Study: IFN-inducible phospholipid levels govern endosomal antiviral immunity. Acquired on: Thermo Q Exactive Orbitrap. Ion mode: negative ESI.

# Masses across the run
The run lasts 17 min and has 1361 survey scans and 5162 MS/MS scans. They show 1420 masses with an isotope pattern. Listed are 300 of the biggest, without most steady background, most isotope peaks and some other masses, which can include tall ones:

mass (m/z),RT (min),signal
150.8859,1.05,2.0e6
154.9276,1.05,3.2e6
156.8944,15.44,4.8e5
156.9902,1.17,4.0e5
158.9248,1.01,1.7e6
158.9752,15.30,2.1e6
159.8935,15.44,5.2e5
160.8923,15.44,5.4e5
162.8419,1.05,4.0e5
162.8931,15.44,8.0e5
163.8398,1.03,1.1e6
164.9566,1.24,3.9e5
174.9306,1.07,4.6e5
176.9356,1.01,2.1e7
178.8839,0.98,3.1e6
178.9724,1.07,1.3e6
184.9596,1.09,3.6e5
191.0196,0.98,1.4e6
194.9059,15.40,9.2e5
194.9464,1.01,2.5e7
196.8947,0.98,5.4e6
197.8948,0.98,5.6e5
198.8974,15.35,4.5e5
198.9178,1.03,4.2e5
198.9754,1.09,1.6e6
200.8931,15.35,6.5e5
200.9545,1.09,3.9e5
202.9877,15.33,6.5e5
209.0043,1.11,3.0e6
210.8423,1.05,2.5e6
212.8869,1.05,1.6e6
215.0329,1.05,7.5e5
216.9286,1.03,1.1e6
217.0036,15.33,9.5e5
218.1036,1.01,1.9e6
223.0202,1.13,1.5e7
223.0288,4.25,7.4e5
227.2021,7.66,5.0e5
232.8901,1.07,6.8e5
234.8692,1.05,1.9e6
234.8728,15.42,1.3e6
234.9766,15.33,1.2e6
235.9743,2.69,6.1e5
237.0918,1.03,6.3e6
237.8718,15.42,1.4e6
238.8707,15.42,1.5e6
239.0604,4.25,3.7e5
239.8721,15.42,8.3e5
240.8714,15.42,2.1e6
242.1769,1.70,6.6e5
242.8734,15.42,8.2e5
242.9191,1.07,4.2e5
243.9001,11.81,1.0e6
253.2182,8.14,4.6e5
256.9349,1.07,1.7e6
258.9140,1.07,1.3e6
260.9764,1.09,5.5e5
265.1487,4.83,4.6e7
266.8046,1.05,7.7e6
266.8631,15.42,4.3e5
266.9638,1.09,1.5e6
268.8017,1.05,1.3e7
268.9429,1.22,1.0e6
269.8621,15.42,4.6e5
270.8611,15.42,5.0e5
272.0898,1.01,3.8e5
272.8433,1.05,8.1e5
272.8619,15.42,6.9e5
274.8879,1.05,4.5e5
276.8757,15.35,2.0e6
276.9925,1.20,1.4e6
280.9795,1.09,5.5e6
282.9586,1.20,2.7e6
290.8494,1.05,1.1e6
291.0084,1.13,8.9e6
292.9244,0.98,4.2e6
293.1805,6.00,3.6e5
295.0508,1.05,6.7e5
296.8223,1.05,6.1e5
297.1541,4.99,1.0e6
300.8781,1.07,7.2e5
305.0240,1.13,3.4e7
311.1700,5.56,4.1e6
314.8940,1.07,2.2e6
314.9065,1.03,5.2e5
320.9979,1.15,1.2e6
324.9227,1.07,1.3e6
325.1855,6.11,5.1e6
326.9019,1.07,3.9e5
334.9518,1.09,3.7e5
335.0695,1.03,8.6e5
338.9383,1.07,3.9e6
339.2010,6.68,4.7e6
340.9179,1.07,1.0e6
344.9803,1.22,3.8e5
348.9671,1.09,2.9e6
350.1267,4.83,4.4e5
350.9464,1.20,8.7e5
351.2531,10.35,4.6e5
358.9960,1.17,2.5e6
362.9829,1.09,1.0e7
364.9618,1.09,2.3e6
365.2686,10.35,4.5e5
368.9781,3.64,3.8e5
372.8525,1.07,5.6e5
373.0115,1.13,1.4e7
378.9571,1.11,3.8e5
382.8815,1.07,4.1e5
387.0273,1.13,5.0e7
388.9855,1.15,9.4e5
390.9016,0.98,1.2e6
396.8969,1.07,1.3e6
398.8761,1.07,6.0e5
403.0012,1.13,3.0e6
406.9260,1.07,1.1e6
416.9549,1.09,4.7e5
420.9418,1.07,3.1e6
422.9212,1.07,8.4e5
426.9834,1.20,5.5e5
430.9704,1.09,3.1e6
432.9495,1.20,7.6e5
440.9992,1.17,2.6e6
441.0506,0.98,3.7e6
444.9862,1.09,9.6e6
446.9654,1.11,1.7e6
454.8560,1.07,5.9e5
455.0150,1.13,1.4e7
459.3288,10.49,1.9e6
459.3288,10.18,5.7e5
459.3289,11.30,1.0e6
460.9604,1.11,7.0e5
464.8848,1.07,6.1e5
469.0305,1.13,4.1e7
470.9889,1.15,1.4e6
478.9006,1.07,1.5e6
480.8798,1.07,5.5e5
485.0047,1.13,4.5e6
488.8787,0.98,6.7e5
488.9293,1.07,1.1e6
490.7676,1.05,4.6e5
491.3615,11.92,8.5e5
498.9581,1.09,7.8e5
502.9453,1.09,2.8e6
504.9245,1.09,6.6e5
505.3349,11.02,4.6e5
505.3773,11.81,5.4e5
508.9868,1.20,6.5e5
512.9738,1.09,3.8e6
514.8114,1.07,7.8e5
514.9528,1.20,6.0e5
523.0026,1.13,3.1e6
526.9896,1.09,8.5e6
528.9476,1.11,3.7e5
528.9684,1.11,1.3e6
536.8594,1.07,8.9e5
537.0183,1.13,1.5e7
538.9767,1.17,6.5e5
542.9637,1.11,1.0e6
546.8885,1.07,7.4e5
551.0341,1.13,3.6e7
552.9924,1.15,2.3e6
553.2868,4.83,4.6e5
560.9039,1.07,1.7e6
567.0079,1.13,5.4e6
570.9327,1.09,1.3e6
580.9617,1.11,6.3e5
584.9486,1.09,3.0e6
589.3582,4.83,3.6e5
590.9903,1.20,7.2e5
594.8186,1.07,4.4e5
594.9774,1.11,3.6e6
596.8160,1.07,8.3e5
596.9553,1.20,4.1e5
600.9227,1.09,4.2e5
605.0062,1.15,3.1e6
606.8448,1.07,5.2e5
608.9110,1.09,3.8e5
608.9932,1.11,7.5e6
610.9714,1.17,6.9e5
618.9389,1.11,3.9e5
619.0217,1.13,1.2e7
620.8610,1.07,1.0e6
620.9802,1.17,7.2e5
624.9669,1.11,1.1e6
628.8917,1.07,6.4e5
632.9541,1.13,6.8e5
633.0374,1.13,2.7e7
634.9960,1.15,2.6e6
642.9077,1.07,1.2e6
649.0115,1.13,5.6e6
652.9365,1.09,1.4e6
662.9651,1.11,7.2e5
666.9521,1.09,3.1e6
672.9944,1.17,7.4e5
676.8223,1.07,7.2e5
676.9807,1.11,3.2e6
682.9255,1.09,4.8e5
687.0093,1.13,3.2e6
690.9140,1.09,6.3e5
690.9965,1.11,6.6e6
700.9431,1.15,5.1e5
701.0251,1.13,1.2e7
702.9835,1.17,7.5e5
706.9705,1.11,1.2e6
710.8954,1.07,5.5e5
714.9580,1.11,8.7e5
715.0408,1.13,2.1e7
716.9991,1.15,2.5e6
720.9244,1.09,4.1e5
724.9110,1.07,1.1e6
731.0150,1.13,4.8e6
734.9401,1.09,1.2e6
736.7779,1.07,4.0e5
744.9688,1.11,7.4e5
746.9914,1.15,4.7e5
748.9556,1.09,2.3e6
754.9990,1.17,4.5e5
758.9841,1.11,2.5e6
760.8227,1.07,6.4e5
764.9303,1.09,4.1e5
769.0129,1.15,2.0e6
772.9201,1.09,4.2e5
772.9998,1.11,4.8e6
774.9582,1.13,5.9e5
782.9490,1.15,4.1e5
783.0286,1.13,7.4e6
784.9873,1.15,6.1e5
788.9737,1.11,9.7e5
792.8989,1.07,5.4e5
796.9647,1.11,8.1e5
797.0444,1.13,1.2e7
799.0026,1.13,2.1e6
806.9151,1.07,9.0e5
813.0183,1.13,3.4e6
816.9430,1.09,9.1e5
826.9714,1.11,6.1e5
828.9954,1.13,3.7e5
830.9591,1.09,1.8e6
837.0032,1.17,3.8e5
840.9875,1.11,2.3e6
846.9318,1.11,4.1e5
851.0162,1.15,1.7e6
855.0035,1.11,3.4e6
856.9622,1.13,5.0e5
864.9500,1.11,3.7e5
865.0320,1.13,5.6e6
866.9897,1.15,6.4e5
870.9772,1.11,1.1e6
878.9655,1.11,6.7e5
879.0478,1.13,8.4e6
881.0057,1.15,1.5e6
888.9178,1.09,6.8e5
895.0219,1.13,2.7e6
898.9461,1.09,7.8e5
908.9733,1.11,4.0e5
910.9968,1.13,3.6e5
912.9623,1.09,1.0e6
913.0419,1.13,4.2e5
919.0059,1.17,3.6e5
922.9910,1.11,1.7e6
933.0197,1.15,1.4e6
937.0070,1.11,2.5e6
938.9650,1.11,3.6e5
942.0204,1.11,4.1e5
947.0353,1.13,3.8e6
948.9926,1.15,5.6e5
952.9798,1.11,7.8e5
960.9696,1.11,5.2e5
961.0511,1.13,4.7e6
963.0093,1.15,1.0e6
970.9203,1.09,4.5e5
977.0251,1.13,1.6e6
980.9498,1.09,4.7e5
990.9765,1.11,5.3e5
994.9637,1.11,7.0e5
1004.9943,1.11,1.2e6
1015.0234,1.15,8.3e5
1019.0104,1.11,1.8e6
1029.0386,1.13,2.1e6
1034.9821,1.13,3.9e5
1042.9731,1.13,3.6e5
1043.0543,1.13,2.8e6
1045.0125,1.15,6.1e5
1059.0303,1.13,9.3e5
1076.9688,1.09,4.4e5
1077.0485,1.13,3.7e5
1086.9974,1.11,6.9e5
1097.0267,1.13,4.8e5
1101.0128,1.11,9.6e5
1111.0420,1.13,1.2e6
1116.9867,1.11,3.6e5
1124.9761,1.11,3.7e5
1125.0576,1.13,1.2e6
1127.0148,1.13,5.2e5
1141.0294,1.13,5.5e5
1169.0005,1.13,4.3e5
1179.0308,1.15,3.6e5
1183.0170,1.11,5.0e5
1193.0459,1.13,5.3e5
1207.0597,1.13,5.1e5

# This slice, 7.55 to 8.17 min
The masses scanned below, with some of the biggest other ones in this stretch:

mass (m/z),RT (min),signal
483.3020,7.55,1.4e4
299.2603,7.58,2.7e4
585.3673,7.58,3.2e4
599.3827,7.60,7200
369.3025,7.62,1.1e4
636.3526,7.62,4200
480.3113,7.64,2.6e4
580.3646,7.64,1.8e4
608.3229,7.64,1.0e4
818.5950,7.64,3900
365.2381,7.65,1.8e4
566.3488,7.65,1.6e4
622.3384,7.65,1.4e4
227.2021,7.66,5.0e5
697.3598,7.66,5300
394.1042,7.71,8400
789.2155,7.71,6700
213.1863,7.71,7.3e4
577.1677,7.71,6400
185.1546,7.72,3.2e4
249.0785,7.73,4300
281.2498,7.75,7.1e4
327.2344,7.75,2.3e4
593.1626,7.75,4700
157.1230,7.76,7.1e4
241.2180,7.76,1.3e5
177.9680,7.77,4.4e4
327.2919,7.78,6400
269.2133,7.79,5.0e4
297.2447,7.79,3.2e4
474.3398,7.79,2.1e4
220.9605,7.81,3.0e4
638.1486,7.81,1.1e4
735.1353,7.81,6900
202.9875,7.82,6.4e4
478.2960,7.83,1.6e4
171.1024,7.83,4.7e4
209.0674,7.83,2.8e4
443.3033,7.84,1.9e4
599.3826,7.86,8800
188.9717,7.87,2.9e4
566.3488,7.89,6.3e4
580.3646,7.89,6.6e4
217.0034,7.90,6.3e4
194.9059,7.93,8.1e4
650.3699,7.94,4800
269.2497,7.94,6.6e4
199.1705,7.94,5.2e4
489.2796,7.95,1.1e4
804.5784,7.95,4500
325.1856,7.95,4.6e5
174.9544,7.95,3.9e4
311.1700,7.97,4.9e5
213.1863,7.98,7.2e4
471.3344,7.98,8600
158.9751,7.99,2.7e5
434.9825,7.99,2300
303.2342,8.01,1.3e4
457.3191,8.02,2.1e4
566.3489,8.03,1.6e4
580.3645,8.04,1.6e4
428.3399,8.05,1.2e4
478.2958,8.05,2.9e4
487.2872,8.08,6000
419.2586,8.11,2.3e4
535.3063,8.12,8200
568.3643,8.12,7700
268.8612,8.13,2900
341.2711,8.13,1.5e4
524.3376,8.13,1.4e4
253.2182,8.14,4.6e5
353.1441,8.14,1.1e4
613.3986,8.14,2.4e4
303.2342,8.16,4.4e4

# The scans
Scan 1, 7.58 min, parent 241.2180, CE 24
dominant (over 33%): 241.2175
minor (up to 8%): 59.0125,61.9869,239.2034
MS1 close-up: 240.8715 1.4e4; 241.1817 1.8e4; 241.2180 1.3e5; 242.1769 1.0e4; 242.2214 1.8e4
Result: Tentative composition C15H29O2-. A better scan would help confirm this.

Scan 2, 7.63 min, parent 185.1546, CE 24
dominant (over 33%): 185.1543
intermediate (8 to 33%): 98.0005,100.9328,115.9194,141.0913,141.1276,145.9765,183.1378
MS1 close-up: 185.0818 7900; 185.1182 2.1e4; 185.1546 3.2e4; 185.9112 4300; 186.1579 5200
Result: C11H21O2-; most likely C11H22O2 as [M-H]-. No structure assigned. The spectrum may be mixed.

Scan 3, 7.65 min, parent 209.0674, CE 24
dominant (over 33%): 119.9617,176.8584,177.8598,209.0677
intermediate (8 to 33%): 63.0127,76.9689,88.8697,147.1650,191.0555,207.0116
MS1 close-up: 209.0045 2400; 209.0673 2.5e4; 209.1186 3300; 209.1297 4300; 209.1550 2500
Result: Reads as inorganic or metal-containing ion.

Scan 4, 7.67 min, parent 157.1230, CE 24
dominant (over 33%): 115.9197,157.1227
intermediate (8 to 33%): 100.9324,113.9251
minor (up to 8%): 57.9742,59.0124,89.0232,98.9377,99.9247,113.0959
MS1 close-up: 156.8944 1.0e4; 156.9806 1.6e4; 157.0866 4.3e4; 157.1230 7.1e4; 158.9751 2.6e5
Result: Tentative composition C9H17O2-. Some main peaks are unassigned, so the spectrum may be mixed. The spectrum may be mixed.

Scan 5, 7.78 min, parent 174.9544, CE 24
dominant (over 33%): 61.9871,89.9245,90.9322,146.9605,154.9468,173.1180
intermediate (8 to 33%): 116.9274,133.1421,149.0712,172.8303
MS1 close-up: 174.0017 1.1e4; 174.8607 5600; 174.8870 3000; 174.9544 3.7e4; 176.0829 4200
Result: Reads as inorganic or metal-containing ion.

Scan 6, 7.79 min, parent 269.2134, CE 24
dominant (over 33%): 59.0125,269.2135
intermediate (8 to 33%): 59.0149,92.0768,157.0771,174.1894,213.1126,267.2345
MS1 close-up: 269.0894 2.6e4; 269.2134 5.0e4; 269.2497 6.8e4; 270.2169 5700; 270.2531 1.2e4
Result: No confident formula. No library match. The spectrum may be mixed.

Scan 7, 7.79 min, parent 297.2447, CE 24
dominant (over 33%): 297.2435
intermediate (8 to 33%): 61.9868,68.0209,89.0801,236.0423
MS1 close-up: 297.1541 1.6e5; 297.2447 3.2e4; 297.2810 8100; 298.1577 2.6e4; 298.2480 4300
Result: Tentative composition C18H33O3-. A better scan would help confirm this. The spectrum may be mixed.

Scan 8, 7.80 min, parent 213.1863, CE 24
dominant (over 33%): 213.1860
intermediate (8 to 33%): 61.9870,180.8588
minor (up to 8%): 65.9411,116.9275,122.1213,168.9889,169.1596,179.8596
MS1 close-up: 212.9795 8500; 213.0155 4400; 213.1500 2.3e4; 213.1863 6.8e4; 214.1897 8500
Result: Tentative composition C13H25O2-. A better scan would help confirm this.

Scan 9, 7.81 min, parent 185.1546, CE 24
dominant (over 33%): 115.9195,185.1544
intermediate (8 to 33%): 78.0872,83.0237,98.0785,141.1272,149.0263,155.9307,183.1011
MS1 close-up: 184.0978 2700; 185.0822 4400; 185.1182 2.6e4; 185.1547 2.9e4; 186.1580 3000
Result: C11H21O2-; most likely C11H22O2 as [M-H]-. No structure assigned. The spectrum may be mixed.

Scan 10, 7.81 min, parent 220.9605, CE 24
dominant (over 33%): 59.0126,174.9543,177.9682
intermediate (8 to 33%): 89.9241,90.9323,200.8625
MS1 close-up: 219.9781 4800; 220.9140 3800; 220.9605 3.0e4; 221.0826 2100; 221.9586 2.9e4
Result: Reads as inorganic or metal-containing ion.

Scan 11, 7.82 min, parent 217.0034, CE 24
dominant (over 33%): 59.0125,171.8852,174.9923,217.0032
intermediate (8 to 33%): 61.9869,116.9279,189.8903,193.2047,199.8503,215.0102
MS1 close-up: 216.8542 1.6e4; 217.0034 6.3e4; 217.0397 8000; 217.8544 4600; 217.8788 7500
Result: Precursor loses C2H2O to 174.9923. No confident formula. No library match.

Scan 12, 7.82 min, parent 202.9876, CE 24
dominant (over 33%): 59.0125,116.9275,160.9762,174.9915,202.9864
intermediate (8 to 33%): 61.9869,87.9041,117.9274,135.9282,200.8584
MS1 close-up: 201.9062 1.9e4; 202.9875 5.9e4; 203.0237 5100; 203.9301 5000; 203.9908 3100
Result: Precursor loses C2H2O to 160.9762. No confident formula. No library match.

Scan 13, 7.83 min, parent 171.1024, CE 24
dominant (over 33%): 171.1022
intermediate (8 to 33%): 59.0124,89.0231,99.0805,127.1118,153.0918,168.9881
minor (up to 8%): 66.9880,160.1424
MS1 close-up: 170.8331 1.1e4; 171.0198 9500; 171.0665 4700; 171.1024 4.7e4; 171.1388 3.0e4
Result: Tentative composition C9H15O3-. A better scan would help confirm this. The spectrum may be mixed.
Assigned peaks: m/z 89.0231 C3H5O3- loss of C6H10; m/z 99.0805 C6H11O- loss of C3H4O2; m/z 127.1118 C8H15O- loss of CO2; m/z 153.0918 C9H13O2- loss of H2O; m/z 171.1022 C9H15O3- (precursor)

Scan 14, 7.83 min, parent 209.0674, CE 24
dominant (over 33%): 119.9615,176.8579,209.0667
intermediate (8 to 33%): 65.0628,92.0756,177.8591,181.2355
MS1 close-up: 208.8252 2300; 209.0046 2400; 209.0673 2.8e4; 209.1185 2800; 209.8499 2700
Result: Reads as inorganic or metal-containing ion.

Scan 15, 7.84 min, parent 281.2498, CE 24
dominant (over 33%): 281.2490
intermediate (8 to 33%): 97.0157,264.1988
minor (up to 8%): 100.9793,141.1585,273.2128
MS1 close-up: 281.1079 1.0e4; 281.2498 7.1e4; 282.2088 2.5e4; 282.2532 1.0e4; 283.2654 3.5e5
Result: Tentative composition C18H33O2-. A better scan would help confirm this.

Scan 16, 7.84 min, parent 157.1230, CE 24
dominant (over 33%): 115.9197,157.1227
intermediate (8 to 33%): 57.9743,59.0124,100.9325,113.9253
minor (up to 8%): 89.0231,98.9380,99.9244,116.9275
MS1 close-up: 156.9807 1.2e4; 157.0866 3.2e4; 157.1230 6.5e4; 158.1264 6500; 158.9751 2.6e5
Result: Tentative composition C9H17O2-. Some main peaks are unassigned, so the spectrum may be mixed. The spectrum may be mixed.

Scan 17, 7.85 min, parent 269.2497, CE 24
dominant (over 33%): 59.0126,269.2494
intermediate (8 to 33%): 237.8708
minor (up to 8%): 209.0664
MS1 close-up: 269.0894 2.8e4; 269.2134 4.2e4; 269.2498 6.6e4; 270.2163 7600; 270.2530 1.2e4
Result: Tentative composition C17H33O2-. The spectrum may be mixed.
Assigned peaks: m/z 59.0126 C2H3O2-; m/z 269.2494 C17H33O2- (precursor)

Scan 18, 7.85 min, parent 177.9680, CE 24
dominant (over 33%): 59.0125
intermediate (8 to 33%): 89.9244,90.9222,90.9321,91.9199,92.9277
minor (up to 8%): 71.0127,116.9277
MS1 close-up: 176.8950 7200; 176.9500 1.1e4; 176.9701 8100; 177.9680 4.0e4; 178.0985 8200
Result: Reads as inorganic or metal-containing ion.

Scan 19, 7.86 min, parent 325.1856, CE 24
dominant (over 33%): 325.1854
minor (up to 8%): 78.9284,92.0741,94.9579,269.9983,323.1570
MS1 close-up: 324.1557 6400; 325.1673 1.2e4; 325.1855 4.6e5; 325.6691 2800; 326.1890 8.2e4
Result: Tentative composition C18H29O3S-. A better scan would help confirm this.

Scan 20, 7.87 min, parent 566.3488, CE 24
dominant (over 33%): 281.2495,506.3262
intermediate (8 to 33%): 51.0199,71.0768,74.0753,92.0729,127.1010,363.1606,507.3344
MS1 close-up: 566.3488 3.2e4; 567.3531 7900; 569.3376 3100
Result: Fragments are those of a lysophosphatidylcholine. Mass fits LPC 18:1, C26H52NO7P, as [M+HCOO]-.
Assigned peaks: m/z 92.0729 C3H10NO2-; m/z 281.2495 C18H33O2-; m/z 363.1606 C16H28O7P-; m/z 506.3262 C25H49NO7P- loss of C2H4O2

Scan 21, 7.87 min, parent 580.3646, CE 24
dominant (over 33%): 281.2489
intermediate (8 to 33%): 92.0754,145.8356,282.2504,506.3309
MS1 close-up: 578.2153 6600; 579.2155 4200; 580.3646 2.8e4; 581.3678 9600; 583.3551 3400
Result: Tentative composition C28H55NO9P-. Likely class: Glycerophospholipids. A better scan would help confirm this.
Assigned peaks: m/z 281.2489 C18H33O2-

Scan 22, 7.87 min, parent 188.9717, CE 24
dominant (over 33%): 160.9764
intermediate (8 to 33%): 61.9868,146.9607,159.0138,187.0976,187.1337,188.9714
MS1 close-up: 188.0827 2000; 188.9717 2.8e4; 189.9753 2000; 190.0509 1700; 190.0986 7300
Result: Precursor loses CO to 160.9764, C2H2O to 146.9607. No confident formula. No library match.

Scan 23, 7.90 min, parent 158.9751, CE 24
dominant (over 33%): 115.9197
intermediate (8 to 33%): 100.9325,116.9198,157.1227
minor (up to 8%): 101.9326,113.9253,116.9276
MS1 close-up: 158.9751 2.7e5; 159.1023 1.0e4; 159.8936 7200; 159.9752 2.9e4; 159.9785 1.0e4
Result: Reads as inorganic or metal-containing ion.

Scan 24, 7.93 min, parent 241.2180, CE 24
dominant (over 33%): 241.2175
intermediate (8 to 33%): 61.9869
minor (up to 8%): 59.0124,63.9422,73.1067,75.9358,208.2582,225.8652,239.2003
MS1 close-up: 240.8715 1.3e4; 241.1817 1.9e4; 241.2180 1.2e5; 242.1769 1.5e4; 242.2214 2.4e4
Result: Composition C15H29O2-; not identified further. A better scan would help confirm this.

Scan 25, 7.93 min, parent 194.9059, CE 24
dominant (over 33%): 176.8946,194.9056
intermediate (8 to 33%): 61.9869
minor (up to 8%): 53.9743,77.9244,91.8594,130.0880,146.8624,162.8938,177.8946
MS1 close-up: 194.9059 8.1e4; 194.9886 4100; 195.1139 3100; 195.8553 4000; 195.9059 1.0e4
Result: Reads as inorganic or metal-containing ion.

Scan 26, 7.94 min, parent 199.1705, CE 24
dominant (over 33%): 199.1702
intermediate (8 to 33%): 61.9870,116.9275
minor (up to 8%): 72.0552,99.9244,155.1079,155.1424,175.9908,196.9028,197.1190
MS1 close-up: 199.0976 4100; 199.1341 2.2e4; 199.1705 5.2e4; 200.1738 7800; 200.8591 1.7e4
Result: Composition C12H23O2-; not identified further.

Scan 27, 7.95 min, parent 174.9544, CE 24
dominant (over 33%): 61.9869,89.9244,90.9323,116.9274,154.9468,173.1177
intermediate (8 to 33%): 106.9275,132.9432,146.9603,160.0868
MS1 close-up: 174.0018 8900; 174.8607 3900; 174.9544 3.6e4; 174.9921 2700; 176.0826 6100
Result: Reads as inorganic or metal-containing ion.

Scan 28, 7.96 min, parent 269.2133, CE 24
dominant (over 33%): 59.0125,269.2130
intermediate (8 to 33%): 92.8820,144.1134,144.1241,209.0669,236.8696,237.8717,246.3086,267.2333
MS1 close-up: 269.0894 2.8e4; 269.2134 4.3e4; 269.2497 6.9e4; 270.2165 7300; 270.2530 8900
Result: No confident formula. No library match. The spectrum may be mixed.

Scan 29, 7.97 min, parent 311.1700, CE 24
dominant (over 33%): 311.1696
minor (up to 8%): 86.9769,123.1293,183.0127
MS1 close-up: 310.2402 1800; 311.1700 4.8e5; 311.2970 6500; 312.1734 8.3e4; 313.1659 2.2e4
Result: Tentative composition C17H27O3S-. A better scan would help confirm this.

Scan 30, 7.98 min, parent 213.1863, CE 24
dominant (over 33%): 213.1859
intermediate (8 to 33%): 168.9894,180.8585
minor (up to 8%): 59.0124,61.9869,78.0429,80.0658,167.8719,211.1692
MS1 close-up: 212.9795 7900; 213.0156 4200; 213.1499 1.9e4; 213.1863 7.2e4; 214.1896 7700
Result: Tentative composition C13H25O2-. A better scan would help confirm this.

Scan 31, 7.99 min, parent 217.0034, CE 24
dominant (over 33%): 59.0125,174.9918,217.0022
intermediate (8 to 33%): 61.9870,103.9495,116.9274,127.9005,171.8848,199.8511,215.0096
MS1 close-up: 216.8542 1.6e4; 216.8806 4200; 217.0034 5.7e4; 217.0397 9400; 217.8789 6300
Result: Precursor loses C2H2O to 174.9918. No confident formula. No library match.

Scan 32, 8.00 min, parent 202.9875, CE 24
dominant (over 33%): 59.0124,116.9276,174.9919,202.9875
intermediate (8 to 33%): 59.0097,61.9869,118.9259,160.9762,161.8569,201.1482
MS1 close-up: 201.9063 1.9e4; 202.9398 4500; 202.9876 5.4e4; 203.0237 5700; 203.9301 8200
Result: Precursor loses CO to 174.9919, C2H2O to 160.9762. No confident formula. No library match.

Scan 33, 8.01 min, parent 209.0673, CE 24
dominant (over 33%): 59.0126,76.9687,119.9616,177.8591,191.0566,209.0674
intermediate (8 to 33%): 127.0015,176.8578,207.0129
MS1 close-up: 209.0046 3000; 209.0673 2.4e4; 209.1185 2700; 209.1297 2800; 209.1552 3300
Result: Reads as inorganic or metal-containing ion. A better scan would help confirm this.

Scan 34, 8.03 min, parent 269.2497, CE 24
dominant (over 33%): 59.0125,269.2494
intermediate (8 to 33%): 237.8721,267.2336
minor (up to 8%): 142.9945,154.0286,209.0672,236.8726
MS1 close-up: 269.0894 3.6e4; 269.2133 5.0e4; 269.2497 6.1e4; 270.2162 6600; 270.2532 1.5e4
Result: C17H33O2-; most likely C17H34O2 as [M-H]-. No structure assigned. The spectrum may be mixed.

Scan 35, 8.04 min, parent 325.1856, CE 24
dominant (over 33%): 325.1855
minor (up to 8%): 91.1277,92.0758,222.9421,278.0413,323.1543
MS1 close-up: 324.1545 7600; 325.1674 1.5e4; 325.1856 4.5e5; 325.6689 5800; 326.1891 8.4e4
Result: Tentative composition C18H29O3S-. A better scan would help confirm this.

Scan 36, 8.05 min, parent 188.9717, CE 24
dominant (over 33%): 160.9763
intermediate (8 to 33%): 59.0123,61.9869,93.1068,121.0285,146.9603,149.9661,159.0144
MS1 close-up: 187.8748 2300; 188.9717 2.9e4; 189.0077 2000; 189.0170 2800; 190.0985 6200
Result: Precursor loses CO to 160.9763, C2H2O to 146.9603. No confident formula. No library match.

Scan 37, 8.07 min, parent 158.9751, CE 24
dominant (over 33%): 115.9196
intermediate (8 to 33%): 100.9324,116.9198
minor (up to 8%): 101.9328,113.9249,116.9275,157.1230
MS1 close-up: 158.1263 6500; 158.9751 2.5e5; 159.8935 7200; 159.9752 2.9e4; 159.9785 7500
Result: Reads as inorganic or metal-containing ion.

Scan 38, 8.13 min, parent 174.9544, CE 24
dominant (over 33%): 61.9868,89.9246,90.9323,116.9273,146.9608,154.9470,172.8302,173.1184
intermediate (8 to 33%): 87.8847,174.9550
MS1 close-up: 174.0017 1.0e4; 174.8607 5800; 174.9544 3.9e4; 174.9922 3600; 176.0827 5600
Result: Reads as inorganic or metal-containing ion.

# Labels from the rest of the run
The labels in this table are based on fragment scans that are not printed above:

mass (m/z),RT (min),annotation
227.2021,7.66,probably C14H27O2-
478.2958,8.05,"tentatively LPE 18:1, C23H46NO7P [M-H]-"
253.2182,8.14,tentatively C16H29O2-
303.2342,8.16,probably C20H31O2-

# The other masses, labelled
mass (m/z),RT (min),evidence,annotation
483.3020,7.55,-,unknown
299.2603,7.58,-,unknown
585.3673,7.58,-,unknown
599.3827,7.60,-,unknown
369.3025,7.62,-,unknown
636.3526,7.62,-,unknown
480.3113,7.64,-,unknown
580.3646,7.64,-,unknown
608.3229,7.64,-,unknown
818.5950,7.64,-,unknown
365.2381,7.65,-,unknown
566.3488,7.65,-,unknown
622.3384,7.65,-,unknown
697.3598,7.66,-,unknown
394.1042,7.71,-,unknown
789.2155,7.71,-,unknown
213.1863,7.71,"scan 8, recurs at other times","tentatively C13H25O2- (perhaps background, or a peak's tail)"
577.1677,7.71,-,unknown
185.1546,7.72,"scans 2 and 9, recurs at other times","probably C11H22O2 [M-H]- (the spectrum may be mixed) (perhaps background, or a peak's tail)"
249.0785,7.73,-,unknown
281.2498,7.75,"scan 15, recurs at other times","tentatively C18H33O2- (perhaps background, or a peak's tail)"
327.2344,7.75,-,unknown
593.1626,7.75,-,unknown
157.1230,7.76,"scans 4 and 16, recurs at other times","tentatively C9H17O2- (the spectrum may be mixed) (perhaps background, or a peak's tail)"
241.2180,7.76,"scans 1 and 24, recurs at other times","tentatively C15H29O2- (perhaps background, or a peak's tail)"
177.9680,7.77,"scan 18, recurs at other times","probably an inorganic or metal-containing ion (perhaps background, or a peak's tail)"
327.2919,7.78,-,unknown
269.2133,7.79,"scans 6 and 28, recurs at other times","unknown (perhaps background, or a peak's tail)"
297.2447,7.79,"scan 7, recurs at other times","tentatively C18H33O3- (the spectrum may be mixed) (perhaps background, or a peak's tail)"
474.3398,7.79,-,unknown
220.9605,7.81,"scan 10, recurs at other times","probably an inorganic or metal-containing ion (perhaps background, or a peak's tail)"
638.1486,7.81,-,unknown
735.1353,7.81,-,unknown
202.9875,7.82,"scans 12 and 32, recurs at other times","unknown (perhaps background, or a peak's tail)"
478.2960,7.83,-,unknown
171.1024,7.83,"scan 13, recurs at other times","tentatively C9H15O3- (the spectrum may be mixed) (perhaps background, or a peak's tail)"
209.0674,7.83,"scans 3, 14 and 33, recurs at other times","probably an inorganic or metal-containing ion (perhaps background, or a peak's tail)"
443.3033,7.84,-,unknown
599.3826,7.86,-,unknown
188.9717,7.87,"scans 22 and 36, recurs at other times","unknown (perhaps background, or a peak's tail)"
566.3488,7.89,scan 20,"LPC 18:1, C26H52NO7P [M+HCOO]-"
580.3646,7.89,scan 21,tentatively C28H55NO9P-
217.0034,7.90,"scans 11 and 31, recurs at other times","unknown (perhaps background, or a peak's tail)"
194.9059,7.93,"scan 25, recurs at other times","probably an inorganic or metal-containing ion (perhaps background, or a peak's tail)"
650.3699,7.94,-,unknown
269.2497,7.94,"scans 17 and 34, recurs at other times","probably C17H34O2 [M-H]- (the spectrum may be mixed) (perhaps background, or a peak's tail)"
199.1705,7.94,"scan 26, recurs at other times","probably C12H23O2- (perhaps background, or a peak's tail)"
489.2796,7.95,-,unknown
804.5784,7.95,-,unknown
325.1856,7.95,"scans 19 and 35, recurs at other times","tentatively C18H29O3S- (perhaps background, or a peak's tail)"
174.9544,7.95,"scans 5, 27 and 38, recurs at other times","probably an inorganic or metal-containing ion (perhaps background, or a peak's tail)"
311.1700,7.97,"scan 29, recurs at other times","tentatively C17H27O3S- (perhaps background, or a peak's tail)"
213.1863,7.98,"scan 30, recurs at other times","tentatively C13H25O2- (perhaps background, or a peak's tail)"
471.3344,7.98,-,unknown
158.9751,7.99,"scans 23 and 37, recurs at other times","probably an inorganic or metal-containing ion (perhaps background, or a peak's tail)"
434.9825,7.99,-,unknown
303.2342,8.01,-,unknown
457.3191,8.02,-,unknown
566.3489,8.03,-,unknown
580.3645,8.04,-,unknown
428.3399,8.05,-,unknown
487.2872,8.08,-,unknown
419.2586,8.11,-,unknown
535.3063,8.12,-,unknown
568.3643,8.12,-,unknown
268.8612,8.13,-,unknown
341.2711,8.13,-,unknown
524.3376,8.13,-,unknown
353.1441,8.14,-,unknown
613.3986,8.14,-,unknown